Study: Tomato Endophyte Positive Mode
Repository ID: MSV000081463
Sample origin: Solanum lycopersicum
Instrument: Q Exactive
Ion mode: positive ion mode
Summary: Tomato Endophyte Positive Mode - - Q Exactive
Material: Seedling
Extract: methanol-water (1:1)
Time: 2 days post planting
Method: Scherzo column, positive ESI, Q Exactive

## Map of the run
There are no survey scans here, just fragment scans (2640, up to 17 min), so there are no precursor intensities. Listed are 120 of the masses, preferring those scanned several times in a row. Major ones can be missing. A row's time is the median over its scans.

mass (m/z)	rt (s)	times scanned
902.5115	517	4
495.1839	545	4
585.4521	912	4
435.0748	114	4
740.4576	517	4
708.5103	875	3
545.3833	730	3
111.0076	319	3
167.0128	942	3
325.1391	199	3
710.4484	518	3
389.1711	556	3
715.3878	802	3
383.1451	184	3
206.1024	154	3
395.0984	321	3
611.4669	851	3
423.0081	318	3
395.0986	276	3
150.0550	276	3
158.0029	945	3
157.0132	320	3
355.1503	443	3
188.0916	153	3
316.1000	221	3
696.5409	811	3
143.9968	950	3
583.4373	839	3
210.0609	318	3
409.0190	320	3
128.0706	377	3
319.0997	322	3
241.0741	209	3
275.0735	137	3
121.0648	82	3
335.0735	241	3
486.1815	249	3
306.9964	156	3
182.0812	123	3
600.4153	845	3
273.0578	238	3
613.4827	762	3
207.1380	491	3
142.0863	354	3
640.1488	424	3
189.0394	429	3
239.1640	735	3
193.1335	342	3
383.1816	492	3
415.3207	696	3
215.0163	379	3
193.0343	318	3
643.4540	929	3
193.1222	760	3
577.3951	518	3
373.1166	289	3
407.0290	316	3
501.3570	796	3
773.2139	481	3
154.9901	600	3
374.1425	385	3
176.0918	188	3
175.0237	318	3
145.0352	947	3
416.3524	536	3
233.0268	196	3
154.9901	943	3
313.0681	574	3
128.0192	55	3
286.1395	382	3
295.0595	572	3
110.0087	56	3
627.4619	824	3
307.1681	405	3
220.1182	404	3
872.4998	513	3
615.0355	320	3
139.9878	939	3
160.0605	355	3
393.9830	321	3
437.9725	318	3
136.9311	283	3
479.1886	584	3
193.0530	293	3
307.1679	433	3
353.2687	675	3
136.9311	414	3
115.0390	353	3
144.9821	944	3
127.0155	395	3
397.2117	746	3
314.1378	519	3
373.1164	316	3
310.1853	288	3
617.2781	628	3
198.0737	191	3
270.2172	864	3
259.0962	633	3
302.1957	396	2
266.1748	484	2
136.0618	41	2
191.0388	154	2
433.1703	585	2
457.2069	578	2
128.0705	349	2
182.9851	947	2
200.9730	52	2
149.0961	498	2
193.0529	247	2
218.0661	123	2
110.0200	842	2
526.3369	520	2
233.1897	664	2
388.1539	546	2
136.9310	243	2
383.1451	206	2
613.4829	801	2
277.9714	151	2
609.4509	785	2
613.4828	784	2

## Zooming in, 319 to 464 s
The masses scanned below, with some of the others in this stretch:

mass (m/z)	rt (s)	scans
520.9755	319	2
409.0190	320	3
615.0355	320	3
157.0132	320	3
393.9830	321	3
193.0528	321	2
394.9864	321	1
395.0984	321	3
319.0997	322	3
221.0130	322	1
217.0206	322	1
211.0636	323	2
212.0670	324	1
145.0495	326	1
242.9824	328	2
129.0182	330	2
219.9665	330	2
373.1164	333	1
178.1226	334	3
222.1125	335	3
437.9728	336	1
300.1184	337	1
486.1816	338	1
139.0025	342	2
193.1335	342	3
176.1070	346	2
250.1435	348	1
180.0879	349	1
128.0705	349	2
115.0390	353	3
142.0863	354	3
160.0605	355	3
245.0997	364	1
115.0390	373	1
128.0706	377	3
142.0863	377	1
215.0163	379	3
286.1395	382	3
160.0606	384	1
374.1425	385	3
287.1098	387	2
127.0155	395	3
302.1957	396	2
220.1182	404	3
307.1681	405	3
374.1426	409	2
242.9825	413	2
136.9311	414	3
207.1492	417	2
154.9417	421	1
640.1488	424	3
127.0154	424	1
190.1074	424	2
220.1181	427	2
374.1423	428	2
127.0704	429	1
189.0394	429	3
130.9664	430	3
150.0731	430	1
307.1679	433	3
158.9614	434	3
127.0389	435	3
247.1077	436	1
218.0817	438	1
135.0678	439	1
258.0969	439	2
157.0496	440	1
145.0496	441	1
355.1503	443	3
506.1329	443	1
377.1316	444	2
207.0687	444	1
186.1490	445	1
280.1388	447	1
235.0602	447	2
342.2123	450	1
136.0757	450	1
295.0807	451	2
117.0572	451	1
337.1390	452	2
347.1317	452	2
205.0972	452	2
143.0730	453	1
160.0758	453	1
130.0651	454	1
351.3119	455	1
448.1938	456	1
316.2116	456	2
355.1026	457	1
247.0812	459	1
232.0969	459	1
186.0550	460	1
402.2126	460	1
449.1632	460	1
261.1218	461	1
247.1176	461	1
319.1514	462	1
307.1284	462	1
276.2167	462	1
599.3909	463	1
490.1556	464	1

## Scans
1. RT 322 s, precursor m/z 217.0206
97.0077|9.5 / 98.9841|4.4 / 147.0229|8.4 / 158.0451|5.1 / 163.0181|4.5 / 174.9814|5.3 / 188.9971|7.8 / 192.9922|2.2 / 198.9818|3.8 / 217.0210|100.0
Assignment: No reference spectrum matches. No confident formula.

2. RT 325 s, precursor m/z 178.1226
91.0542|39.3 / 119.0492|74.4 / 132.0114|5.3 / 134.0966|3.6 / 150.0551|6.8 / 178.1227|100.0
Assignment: The ion is C11H16NO+. (p = 1.00).
Peak formulas, by exact mass: 91.0542 = C7H7+ loss of C4H9NO | 119.0492 = C8H7O+ loss of C3H9N | 134.0966 = C9H12N+ loss of C2H4O | 178.1227 = C11H16NO+ precursor
Ranked candidates for C11H16NO [M]+: 0.12 [(E)-2-(4-hydroxyphenyl)ethenyl]-trimethylazanium, C[N+](C)(C)C=Cc1ccc(O)cc1 | 0.10 trimethyl(phenacyl)azanium, C[N+](C)(C)CC(=O)c1ccccc1 | 0.06 trimethyl-(4-methylbenzoyl)azanium, Cc1ccc(C(=O)[N+](C)(C)C)cc1 | 0.05 (2-formylphenyl)methyl-trimethylazanium, C[N+](C)(C)Cc1ccccc1C=O | 0.67 something else

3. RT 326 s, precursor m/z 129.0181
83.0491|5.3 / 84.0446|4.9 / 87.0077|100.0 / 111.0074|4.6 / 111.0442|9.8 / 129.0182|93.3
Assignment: Ion formula probably C5H5O4+. (p = 0.83).
Peak formulas, by exact mass: 87.0077 = C3H3O3+ loss of C2H2O | 111.0074 = C5H3O3+ loss of H2O | 129.0182 = C5H5O4+ precursor

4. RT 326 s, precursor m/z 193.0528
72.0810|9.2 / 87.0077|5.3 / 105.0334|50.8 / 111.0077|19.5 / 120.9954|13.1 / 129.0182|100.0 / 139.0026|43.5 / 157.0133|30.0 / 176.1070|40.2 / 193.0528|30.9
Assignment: The ion is C7H13O4S+. Another ion of the same compound would help confirm this. (p = 0.92).
Peak formulas, by exact mass: 87.0077 = C3H3O3+ loss of C4H10OS | 105.0334 = C7H5O+ | 111.0077 = C5H3O3+ | 120.9954 = C3H5O3S+ loss of C4H8O | 129.0182 = C5H5O4+ | 193.0528 = C7H13O4S+ precursor

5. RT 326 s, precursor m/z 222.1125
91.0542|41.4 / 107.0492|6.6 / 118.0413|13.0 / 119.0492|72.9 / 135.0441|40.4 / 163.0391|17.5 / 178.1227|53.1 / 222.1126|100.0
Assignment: The ion is C12H16NO3+. (p = 1.00).
Peak formulas, by exact mass: 91.0542 = C7H7+ loss of C5H9NO3 | 107.0492 = C7H7O+ loss of C5H9NO2 | 118.0413 = C8H6O+• | 119.0492 = C8H7O+ loss of C4H9NO2 | 135.0441 = C8H7O2+ loss of C4H9NO | 163.0391 = C9H7O3+ loss of C3H9N | 178.1227 = C11H16NO+ loss of CO2 | 222.1126 = C12H16NO3+ precursor

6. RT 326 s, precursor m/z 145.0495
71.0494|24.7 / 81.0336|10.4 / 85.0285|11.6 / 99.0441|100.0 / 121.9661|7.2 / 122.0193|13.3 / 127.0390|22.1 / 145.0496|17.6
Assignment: The ion is C6H9O4+. (p = 1.00).
Peak formulas, by exact mass: 71.0494 = C4H7O+ loss of C2H2O3 | 81.0336 = C5H5O+ loss of CH2O2 + H2O | 85.0285 = C4H5O2+ loss of C2H4O2 | 99.0441 = C5H7O2+ loss of CH2O2 | 127.0390 = C6H7O3+ loss of H2O | 145.0496 = C6H9O4+ precursor

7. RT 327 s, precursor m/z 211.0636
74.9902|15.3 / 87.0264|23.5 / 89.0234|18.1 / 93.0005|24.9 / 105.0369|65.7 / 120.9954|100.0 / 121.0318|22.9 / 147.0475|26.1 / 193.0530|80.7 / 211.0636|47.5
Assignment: Likely formula C7H14O5S ([M+H]+, ion C7H15O5S+). (p = 0.91).
Peak formulas, by exact mass: 74.9902 = C2H3OS+ loss of C5H12O4 | 87.0264 = C4H7S+ loss of C3H8O5 | 89.0234 = C3H5O3+ loss of C4H10O2S | 93.0005 = C2H5O2S+ loss of C5H10O3 | 105.0369 = C4H9OS+ loss of C3H6O4 | 120.9954 = C3H5O3S+ loss of C4H10O2 | 121.0318 = C4H9O2S+ loss of C3H6O3 | 147.0475 = C6H11O2S+ loss of CH2O2 + H2O | 193.0530 = C7H13O4S+ loss of H2O | 211.0636 = C7H15O5S+ precursor

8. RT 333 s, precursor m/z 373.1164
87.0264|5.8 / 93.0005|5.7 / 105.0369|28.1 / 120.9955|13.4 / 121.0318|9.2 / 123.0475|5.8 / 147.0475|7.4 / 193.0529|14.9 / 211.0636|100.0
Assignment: Likely formula C13H24O10S ([M+H]+, ion C13H25O10S+). (p = 0.82).
Peak formulas, by exact mass: 87.0264 = C4H7S+ | 93.0005 = C2H5O2S+ | 105.0369 = C4H9OS+ | 120.9955 = C3H5O3S+ | 121.0318 = C4H9O2S+ | 123.0475 = C4H11O2S+ | 147.0475 = C6H11O2S+ | 193.0529 = C7H13O4S+ loss of C6H12O6 | 211.0636 = C7H15O5S+ loss of C6H10O5

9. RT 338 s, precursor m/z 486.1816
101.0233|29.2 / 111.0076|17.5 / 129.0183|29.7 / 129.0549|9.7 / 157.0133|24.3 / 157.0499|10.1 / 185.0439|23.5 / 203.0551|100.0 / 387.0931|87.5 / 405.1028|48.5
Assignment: Likely formula C18H28O14 ([M+NH4]+, ion C18H32NO14+). (p = 0.86).
Peak formulas, by exact mass: 101.0233 = C4H5O3+ | 111.0076 = C5H3O3+ | 129.0183 = C5H5O4+ | 129.0549 = C6H9O3+ | 157.0133 = C6H5O5+ | 157.0499 = C7H9O4+ | 185.0439 = C8H9O5+ | 203.0551 = C8H11O6+ | 387.0931 = C16H19O11+ | 405.1028 = C16H21O12+

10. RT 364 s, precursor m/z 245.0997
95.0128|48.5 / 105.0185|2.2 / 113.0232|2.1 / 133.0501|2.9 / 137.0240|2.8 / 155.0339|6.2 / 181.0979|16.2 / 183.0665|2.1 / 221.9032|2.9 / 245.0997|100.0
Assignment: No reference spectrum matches. No confident formula.

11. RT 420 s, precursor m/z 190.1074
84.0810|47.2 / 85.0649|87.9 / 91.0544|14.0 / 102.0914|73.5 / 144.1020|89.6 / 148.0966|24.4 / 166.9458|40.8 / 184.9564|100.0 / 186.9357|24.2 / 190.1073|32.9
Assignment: The ion is C8H16NO4+. (p = 1.00).
Peak formulas, by exact mass: 84.0810 = C5H10N+ loss of C3H6O4 | 85.0649 = C5H9O+ loss of C3H7NO3 | 91.0544 = C7H7+ | 102.0914 = C5H12NO+ loss of C3H4O3 | 144.1020 = C7H14NO2+ loss of CH2O2 | 148.0966 = C6H14NO3+ loss of C2H2O | 190.1073 = C8H16NO4+ precursor

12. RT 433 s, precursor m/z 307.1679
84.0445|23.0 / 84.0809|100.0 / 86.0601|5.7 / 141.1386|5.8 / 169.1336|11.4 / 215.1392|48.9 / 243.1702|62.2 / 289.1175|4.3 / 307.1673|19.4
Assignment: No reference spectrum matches. Ranked ion formulas (unconfirmed): C13H27N2O4S+ 0.67. The first would be C13H26N2O4S as [M+H]+. Under C13H27N2O4S+: fragments: 243.1702 C12H23N2O3+, 215.1392 C10H19N2O3+, 169.1336 C9H17N2O+, 141.1386 C8H17N2+, 86.0601 C4H8NO+, 84.0809 C5H10N+, 84.0445 C4H6NO+.

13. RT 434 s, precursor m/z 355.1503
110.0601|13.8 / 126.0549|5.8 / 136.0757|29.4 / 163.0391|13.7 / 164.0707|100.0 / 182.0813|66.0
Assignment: Ion formula probably C16H23N2O7+. Another ion of the same compound would help confirm this. (p = 0.63).
Peak formulas, by exact mass: 110.0601 = C6H8NO+ | 126.0549 = C6H8NO2+ | 136.0757 = C8H10NO+ | 163.0391 = C9H7O3+ loss of C7H16N2O4 | 164.0707 = C9H10NO2+ loss of C7H13NO5 | 182.0813 = C9H12NO3+ loss of C7H11NO4

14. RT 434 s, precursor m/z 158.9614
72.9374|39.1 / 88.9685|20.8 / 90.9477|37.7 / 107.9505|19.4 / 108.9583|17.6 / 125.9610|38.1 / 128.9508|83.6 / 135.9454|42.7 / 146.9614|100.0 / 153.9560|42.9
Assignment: Likely salt cluster ion. (p = 0.80)

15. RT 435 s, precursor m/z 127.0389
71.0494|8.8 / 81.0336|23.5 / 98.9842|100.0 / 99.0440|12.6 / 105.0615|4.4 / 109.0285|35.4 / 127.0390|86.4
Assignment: The ion is C6H7O3+.

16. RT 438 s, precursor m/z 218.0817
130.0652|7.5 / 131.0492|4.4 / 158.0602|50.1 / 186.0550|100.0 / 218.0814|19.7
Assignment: Likely formula C12H11NO3 ([M+H]+, ion C12H12NO3+). (p = 0.86).
Peak formulas, by exact mass: 130.0652 = C9H8N+ loss of C3H4O3 | 131.0492 = C9H7O+ loss of C3H5NO2 | 158.0602 = C10H8NO+ loss of C2H4O2 | 186.0550 = C11H8NO2+ loss of CH4O | 218.0814 = C12H12NO3+ precursor

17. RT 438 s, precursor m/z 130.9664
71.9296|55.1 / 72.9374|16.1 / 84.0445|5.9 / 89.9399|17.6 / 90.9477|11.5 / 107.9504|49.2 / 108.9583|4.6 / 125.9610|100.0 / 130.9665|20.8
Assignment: Likely inorganic or metal-containing ion. (p = 0.80)

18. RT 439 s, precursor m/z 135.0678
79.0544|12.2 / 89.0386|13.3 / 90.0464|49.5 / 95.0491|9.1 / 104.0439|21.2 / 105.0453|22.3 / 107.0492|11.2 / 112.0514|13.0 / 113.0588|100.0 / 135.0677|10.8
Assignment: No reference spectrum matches. No confident formula. Losses from the precursor: CH3NO to 90.0464. Fragments with one fitting formula: 107.0492 C7H7O+, 105.0453 C6H5N2+, 95.0491 C6H7O+, 89.0386 C7H5+, 79.0544 C6H7+.

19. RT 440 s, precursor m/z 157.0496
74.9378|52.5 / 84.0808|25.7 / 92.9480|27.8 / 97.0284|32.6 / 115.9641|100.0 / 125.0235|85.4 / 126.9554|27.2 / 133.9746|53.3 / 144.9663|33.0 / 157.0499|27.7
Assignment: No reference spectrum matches. No confident formula. Losses from the precursor: CH4O to 125.0235, C2H4O2 to 97.0284. Fragments with one fitting formula: 125.0235 C6H5O3+, 97.0284 C5H5O2+.

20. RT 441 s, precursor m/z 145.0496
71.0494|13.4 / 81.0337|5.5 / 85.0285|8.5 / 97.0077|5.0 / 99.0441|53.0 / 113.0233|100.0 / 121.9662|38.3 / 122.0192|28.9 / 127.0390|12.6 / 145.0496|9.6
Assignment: The ion is C6H9O4+. (p = 1.00).
Peak formulas, by exact mass: 71.0494 = C4H7O+ loss of C2H2O3 | 81.0337 = C5H5O+ loss of CH2O2 + H2O | 85.0285 = C4H5O2+ loss of C2H4O2 | 99.0441 = C5H7O2+ loss of CH2O2 | 113.0233 = C5H5O3+ loss of CH4O | 127.0390 = C6H7O3+ loss of H2O | 145.0496 = C6H9O4+ precursor

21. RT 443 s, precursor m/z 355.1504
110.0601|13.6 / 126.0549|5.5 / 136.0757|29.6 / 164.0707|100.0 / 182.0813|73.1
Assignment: Ion formula probably C16H23N2O7+. Another ion of the same compound would help confirm this. (p = 0.71).
Peak formulas, by exact mass: 110.0601 = C6H8NO+ | 126.0549 = C6H8NO2+ | 136.0757 = C8H10NO+ | 164.0707 = C9H10NO2+ loss of C7H13NO5 | 182.0813 = C9H12NO3+ loss of C7H11NO4

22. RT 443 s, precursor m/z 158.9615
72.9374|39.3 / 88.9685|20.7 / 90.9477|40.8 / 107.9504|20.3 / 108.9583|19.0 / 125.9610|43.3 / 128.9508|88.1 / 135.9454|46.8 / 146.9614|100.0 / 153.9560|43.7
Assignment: Likely salt cluster ion. (p = 0.80)

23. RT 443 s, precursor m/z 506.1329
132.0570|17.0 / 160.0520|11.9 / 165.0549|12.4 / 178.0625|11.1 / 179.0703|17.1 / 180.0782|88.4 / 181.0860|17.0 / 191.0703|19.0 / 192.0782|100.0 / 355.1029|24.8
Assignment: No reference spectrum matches. Ranked ion formulas (unconfirmed): C20H28NO12S+ 0.17.

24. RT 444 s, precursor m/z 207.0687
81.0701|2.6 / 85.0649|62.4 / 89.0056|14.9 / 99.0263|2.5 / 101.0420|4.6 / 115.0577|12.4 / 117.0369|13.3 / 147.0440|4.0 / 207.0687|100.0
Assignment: Ion formula probably C8H15O4S+. (p = 0.66).
Peak formulas, by exact mass: 81.0701 = C6H9+ loss of C2H6O4S | 85.0649 = C5H9O+ loss of C3H6O3S | 89.0056 = C3H5OS+ loss of C5H10O3 | 99.0263 = C5H7S+ loss of C3H8O4 | 101.0420 = C5H9S+ loss of C3H6O4 | 115.0577 = C6H11S+ loss of C2H4O4 | 117.0369 = C5H9OS+ loss of C3H6O3 | 207.0687 = C8H15O4S+ precursor

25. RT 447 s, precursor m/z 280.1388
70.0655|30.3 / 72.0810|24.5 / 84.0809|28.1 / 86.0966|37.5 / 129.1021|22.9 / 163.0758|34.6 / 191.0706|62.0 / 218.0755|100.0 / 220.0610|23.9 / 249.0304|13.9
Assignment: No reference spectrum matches. No confident formula. Fragments with one fitting formula: 129.1021 C6H13N2O+, 86.0966 C5H12N+, 84.0809 C5H10N+, 72.0810 C4H10N+, 70.0655 C4H8N+.

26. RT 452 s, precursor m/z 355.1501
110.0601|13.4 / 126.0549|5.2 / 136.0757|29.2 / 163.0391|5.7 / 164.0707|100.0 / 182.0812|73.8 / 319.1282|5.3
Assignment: Ion formula probably C16H23N2O7+. Another ion of the same compound would help confirm this. (p = 0.72).
Peak formulas, by exact mass: 110.0601 = C6H8NO+ | 126.0549 = C6H8NO2+ | 136.0757 = C8H10NO+ | 163.0391 = C9H7O3+ loss of C7H16N2O4 | 164.0707 = C9H10NO2+ loss of C7H13NO5 | 182.0812 = C9H12NO3+ loss of C7H11NO4 | 319.1282 = C16H19N2O5+ loss of 2 H2O

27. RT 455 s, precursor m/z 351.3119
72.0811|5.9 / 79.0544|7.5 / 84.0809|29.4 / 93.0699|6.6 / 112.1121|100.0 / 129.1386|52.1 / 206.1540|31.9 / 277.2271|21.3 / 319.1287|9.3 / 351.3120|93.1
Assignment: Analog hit: FA 8:2;O amide of spermine | [M+H-H2O]+ | delta +28.0313 | +C2H4. That gives C20H39N4O+. Most simply C2H4 more (chain two carbons longer, or two methyls), position undetermined. The formula is firmer than the structure.
Peak formulas, by exact mass: 72.0811 = C4H10N+ | 84.0809 = C5H10N+ | 93.0699 = C7H9+ | 112.1121 = C7H14N+ | 129.1386 = C7H17N2+ | 206.1540 = C13H20NO+ loss of C7H19N3 | 277.2271 = C17H29N2O+ loss of C3H10N2 | 351.3120 = C20H39N4O+ precursor

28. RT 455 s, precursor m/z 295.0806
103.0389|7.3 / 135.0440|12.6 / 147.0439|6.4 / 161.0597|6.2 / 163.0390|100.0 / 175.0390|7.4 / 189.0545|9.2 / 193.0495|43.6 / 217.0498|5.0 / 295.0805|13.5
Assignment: The ion is C14H15O7+. (p = 1.00).
Peak formulas, by exact mass: 103.0389 = C4H7O3+ loss of C10H8O4 | 135.0440 = C8H7O2+ loss of C6H8O5 | 147.0439 = C9H7O2+ loss of C5H8O5 | 161.0597 = C10H9O2+ loss of C4H6O5 | 163.0390 = C9H7O3+ loss of C5H8O4 | 175.0390 = C10H7O3+ loss of C4H8O4 | 189.0545 = C11H9O3+ loss of C3H6O4 | 193.0495 = C10H9O4+ loss of C4H6O3 | 217.0498 = C12H9O4+ loss of C2H6O3 | 295.0805 = C14H15O7+ precursor

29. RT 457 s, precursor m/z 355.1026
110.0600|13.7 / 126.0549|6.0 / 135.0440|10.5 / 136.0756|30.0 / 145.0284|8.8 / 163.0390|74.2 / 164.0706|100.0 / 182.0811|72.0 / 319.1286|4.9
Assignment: The ion is C16H19O9+. A better scan would help confirm this. Some main peaks are unassigned, so the spectrum may be mixed.

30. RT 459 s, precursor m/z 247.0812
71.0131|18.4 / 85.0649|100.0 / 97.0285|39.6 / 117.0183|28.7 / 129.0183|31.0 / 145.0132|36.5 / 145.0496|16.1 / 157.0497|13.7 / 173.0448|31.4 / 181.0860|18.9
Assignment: Likely formula C10H14O7 ([M+H]+, ion C10H15O7+). (p = 0.93).
Peak formulas, by exact mass: 71.0131 = C3H3O2+ loss of C7H12O5 | 85.0649 = C5H9O+ loss of C5H6O6 | 97.0285 = C5H5O2+ loss of C5H10O5 | 117.0183 = C4H5O4+ loss of C6H10O3 | 129.0183 = C5H5O4+ loss of C5H10O3 | 145.0132 = C5H5O5+ loss of C5H10O2 | 145.0496 = C6H9O4+ loss of C4H6O3 | 157.0497 = C7H9O4+ loss of C3H6O3 | 173.0448 = C7H9O5+ loss of C3H6O2

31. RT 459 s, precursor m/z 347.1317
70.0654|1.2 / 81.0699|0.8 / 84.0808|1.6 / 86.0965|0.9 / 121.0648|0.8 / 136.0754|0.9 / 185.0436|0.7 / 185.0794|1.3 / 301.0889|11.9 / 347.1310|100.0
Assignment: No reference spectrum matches. No confident formula. Losses from the precursor: C2H6O to 301.0889, C6H10O5 to 185.0794. Fragments with one fitting formula: 121.0648 C8H9O+, 86.0965 C5H12N+, 84.0808 C5H10N+, 81.0699 C6H9+, 70.0654 C4H8N+.

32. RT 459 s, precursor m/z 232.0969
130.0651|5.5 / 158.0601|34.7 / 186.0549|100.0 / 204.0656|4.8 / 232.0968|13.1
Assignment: The ion is C13H14NO3+. (p = 0.99).
Peak formulas, by exact mass: 130.0651 = C9H8N+ loss of C4H6O3 | 158.0601 = C10H8NO+ loss of C3H6O2 | 186.0549 = C11H8NO2+ loss of C2H6O | 204.0656 = C11H10NO3+ loss of C2H4 | 232.0968 = C13H14NO3+ precursor

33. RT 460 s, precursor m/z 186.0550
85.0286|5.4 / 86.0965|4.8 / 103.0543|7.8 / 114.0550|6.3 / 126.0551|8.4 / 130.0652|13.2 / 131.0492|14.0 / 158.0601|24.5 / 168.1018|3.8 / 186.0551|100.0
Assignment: The ion is C11H8NO2+. (p = 1.00).
Peak formulas, by exact mass: 103.0543 = C8H7+ loss of C3HNO2 | 130.0652 = C9H8N+ loss of C2O2 | 131.0492 = C9H7O+ loss of C2HNO | 158.0601 = C10H8NO+ loss of CO | 186.0551 = C11H8NO2+ precursor

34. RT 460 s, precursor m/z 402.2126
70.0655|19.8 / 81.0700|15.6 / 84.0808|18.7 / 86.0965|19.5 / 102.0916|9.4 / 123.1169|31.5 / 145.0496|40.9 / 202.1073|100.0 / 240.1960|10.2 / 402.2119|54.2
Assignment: Likely formula C19H31NO8 ([M+H]+, ion C19H32NO8+). (p = 0.92). Likely class: Carboxylic acids and derivatives.
Peak formulas, by exact mass: 70.0655 = C4H8N+ | 81.0700 = C6H9+ | 84.0808 = C5H10N+ | 86.0965 = C5H12N+ | 102.0916 = C5H12NO+ | 123.1169 = C9H15+ | 145.0496 = C6H9O4+ | 202.1073 = C9H16NO4+ | 240.1960 = C14H26NO2+ loss of C5H6O6 | 402.2119 = C19H32NO8+ precursor
Ranked candidates for C19H31NO8 [M+H]+: 0.22 CC1(C)CC(OC(=O)CCC(=O)O)CC(C)(C)N1CCOC(=O)CCC(=O)O (in silico) | 0.78 something else

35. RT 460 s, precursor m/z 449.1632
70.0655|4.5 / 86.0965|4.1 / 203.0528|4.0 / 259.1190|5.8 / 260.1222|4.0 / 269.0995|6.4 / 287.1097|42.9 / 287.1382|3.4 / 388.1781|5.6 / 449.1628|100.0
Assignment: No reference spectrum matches. No confident formula. Losses from the precursor: C6H10O5 to 287.1097, C6H12O6 to 269.0995. Fragments with one fitting formula: 86.0965 C5H12N+, 70.0655 C4H8N+.

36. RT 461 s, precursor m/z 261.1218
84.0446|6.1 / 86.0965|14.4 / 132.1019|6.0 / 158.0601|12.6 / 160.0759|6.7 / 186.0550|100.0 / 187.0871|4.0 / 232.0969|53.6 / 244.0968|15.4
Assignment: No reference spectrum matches. No confident formula. Fragments with one fitting formula: 132.1019 C6H14NO2+, 86.0965 C5H12N+, 84.0446 C4H6NO+.

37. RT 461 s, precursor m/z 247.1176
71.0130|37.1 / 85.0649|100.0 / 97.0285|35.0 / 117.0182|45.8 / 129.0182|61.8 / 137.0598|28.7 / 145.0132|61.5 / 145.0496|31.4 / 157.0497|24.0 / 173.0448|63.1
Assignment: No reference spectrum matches. No confident formula. Losses from the precursor: C6H10O5 to 85.0649. Fragments with one fitting formula: 157.0497 C7H9O4+, 145.0496 C6H9O4+, 145.0132 C5H5O5+, 97.0285 C5H5O2+, 85.0649 C5H9O+, 71.0130 C3H3O2+.

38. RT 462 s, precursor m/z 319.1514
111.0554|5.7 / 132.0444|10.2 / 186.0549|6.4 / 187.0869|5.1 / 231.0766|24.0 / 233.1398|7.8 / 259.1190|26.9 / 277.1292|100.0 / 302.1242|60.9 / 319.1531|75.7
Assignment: C14H19N6O3+ fits the precursor's mass; [M+H]+ of C14H18N6O3. Structure not assigned.
Peak formulas, by exact mass: 111.0554 = C5H7N2O+ | 132.0444 = C8H6NO+ loss of C6H13N5O2 | 186.0549 = C11H8NO2+ loss of C3H11N5O | 187.0869 = C11H11N2O+ loss of C3H8N4O2 | 231.0766 = C12H11N2O3+ loss of C2H8N4 | 233.1398 = C12H17N4O+ loss of C2H2N2O2 | 259.1190 = C13H15N4O2+ loss of CH4N2O | 277.1292 = C13H17N4O3+ loss of CH2N2 | 302.1242 = C14H16N5O3+ loss of NH3 | 319.1531 = C14H19N6O3+ precursor

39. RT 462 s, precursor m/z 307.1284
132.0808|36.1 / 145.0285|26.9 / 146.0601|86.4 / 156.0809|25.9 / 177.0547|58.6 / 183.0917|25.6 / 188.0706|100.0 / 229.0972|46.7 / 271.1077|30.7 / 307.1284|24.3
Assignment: Likely formula C15H18N2O5 ([M+H]+, ion C15H19N2O5+). (p = 0.93). Likely class: Carboxylic acids and derivatives.
Peak formulas, by exact mass: 132.0808 = C9H10N+ loss of C6H9NO5 | 145.0285 = C9H5O2+ loss of C6H14N2O3 | 146.0601 = C9H8NO+ loss of C6H11NO4 | 156.0809 = C11H10N+ loss of C4H9NO5 | 177.0547 = C10H9O3+ loss of C5H10N2O2 | 183.0917 = C12H11N2+ loss of C3H8O5 | 188.0706 = C11H10NO2+ loss of C4H9NO3 | 229.0972 = C13H13N2O2+ loss of C2H6O3 | 271.1077 = C15H15N2O3+ loss of 2 H2O | 307.1284 = C15H19N2O5+ precursor

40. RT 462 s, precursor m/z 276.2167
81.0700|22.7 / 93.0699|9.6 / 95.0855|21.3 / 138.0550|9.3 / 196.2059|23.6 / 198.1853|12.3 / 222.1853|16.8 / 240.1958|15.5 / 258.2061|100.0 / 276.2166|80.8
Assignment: Likely formula C14H29NO4 ([M+H]+, ion C14H30NO4+). (p = 0.98).
Peak formulas, by exact mass: 81.0700 = C6H9+ | 93.0699 = C7H9+ | 95.0855 = C7H11+ | 196.2059 = C13H26N+ loss of CH4O4 | 198.1853 = C12H24NO+ loss of C2H6O3 | 222.1853 = C14H24NO+ loss of 3 H2O | 240.1958 = C14H26NO2+ loss of 2 H2O | 258.2061 = C14H28NO3+ loss of H2O | 276.2166 = C14H30NO4+ precursor

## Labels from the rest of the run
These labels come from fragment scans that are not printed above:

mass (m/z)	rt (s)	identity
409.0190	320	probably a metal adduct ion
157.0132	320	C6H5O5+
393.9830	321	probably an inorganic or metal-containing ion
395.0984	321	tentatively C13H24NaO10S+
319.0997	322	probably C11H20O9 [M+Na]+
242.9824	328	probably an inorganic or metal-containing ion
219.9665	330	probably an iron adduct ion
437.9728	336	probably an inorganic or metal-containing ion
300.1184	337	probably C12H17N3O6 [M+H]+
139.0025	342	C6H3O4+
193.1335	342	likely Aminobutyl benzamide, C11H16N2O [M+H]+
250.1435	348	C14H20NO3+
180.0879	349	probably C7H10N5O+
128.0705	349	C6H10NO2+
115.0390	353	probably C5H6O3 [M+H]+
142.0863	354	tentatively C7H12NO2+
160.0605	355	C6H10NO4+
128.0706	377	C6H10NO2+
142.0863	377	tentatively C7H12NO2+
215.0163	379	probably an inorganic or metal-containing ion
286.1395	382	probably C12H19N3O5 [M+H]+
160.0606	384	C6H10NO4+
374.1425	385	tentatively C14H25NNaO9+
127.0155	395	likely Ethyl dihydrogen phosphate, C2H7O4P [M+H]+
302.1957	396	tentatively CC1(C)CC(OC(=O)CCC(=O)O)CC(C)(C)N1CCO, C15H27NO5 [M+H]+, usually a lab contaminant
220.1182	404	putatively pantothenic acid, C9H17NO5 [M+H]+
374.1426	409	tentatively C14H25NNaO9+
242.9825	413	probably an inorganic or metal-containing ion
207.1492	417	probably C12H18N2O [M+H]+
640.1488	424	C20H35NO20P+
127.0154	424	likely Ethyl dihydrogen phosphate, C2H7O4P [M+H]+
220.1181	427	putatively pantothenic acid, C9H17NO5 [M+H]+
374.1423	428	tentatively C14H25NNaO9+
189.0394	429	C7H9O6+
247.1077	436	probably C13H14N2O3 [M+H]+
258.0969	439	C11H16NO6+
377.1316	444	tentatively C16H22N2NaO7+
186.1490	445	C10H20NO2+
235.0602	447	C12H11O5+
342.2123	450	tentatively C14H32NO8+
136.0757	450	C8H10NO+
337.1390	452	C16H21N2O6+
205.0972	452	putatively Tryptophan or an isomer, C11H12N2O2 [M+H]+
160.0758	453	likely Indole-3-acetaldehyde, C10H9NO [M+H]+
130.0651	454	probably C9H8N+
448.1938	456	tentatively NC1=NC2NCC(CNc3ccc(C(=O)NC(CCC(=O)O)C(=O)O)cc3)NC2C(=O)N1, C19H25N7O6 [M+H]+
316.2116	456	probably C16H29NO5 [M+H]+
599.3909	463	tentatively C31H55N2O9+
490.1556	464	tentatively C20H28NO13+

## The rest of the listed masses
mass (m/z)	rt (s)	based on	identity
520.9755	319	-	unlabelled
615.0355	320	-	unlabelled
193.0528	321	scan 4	probably C7H13O4S+
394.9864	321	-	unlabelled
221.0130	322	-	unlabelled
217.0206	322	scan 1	unlabelled
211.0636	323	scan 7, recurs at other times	probably C7H14O5S [M+H]+ (perhaps background, or a peak's tail)
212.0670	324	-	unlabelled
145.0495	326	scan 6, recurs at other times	C6H9O4+ (perhaps background, or a peak's tail)
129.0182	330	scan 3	tentatively C5H5O4+
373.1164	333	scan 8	probably C13H24O10S [M+H]+
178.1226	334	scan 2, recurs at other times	C11H16NO+ (perhaps background, or a peak's tail)
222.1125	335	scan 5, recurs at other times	C12H16NO3+ (perhaps background, or a peak's tail)
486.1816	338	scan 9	probably C18H28O14 [M+NH4]+
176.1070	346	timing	probably [M+H-NH3]+ of the molecule that gives 193.1335 (likely Aminobutyl benzamide)
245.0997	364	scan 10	unlabelled
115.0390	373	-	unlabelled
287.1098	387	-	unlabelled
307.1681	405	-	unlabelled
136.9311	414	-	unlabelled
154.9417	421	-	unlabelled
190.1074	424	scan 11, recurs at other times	C8H16NO4+ (perhaps background, or a peak's tail)
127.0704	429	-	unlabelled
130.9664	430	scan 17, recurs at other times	probably an inorganic or metal-containing ion (perhaps background, or a peak's tail)
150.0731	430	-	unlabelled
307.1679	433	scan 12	unlabelled
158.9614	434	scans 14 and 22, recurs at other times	probably a salt cluster ion (perhaps background, or a peak's tail)
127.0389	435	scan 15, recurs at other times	probably C6H7O3+ (perhaps background, or a peak's tail)
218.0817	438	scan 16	probably C12H11NO3 [M+H]+
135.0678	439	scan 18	unlabelled
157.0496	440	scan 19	unlabelled
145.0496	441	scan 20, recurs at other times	C6H9O4+ (perhaps background, or a peak's tail)
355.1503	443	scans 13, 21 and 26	tentatively C16H23N2O7+
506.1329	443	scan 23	unlabelled
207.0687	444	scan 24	tentatively C8H15O4S+
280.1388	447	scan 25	unlabelled
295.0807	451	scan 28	C14H15O7+
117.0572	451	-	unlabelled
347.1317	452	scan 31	unlabelled
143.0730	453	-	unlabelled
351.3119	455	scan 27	C20H39N4O+
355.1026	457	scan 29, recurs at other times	probably C16H19O9+ (the spectrum may be mixed) (perhaps background, or a peak's tail)
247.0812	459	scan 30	probably C10H14O7 [M+H]+
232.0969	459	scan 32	C13H14NO3+
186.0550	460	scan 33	C11H8NO2+
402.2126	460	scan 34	probably C19H31NO8 [M+H]+
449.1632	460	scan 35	unlabelled
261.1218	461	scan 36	unlabelled
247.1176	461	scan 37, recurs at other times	unlabelled (perhaps background, or a peak's tail)
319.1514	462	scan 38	probably C14H18N6O3 [M+H]+
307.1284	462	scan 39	probably C15H18N2O5 [M+H]+
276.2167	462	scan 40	probably C14H29NO4 [M+H]+

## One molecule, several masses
- At 342 s, 2 masses probably come from one molecule, likely Aminobutyl benzamide (C11H16N2O): 193.1335 [M+H]+ and 176.1070 [M+H-NH3]+.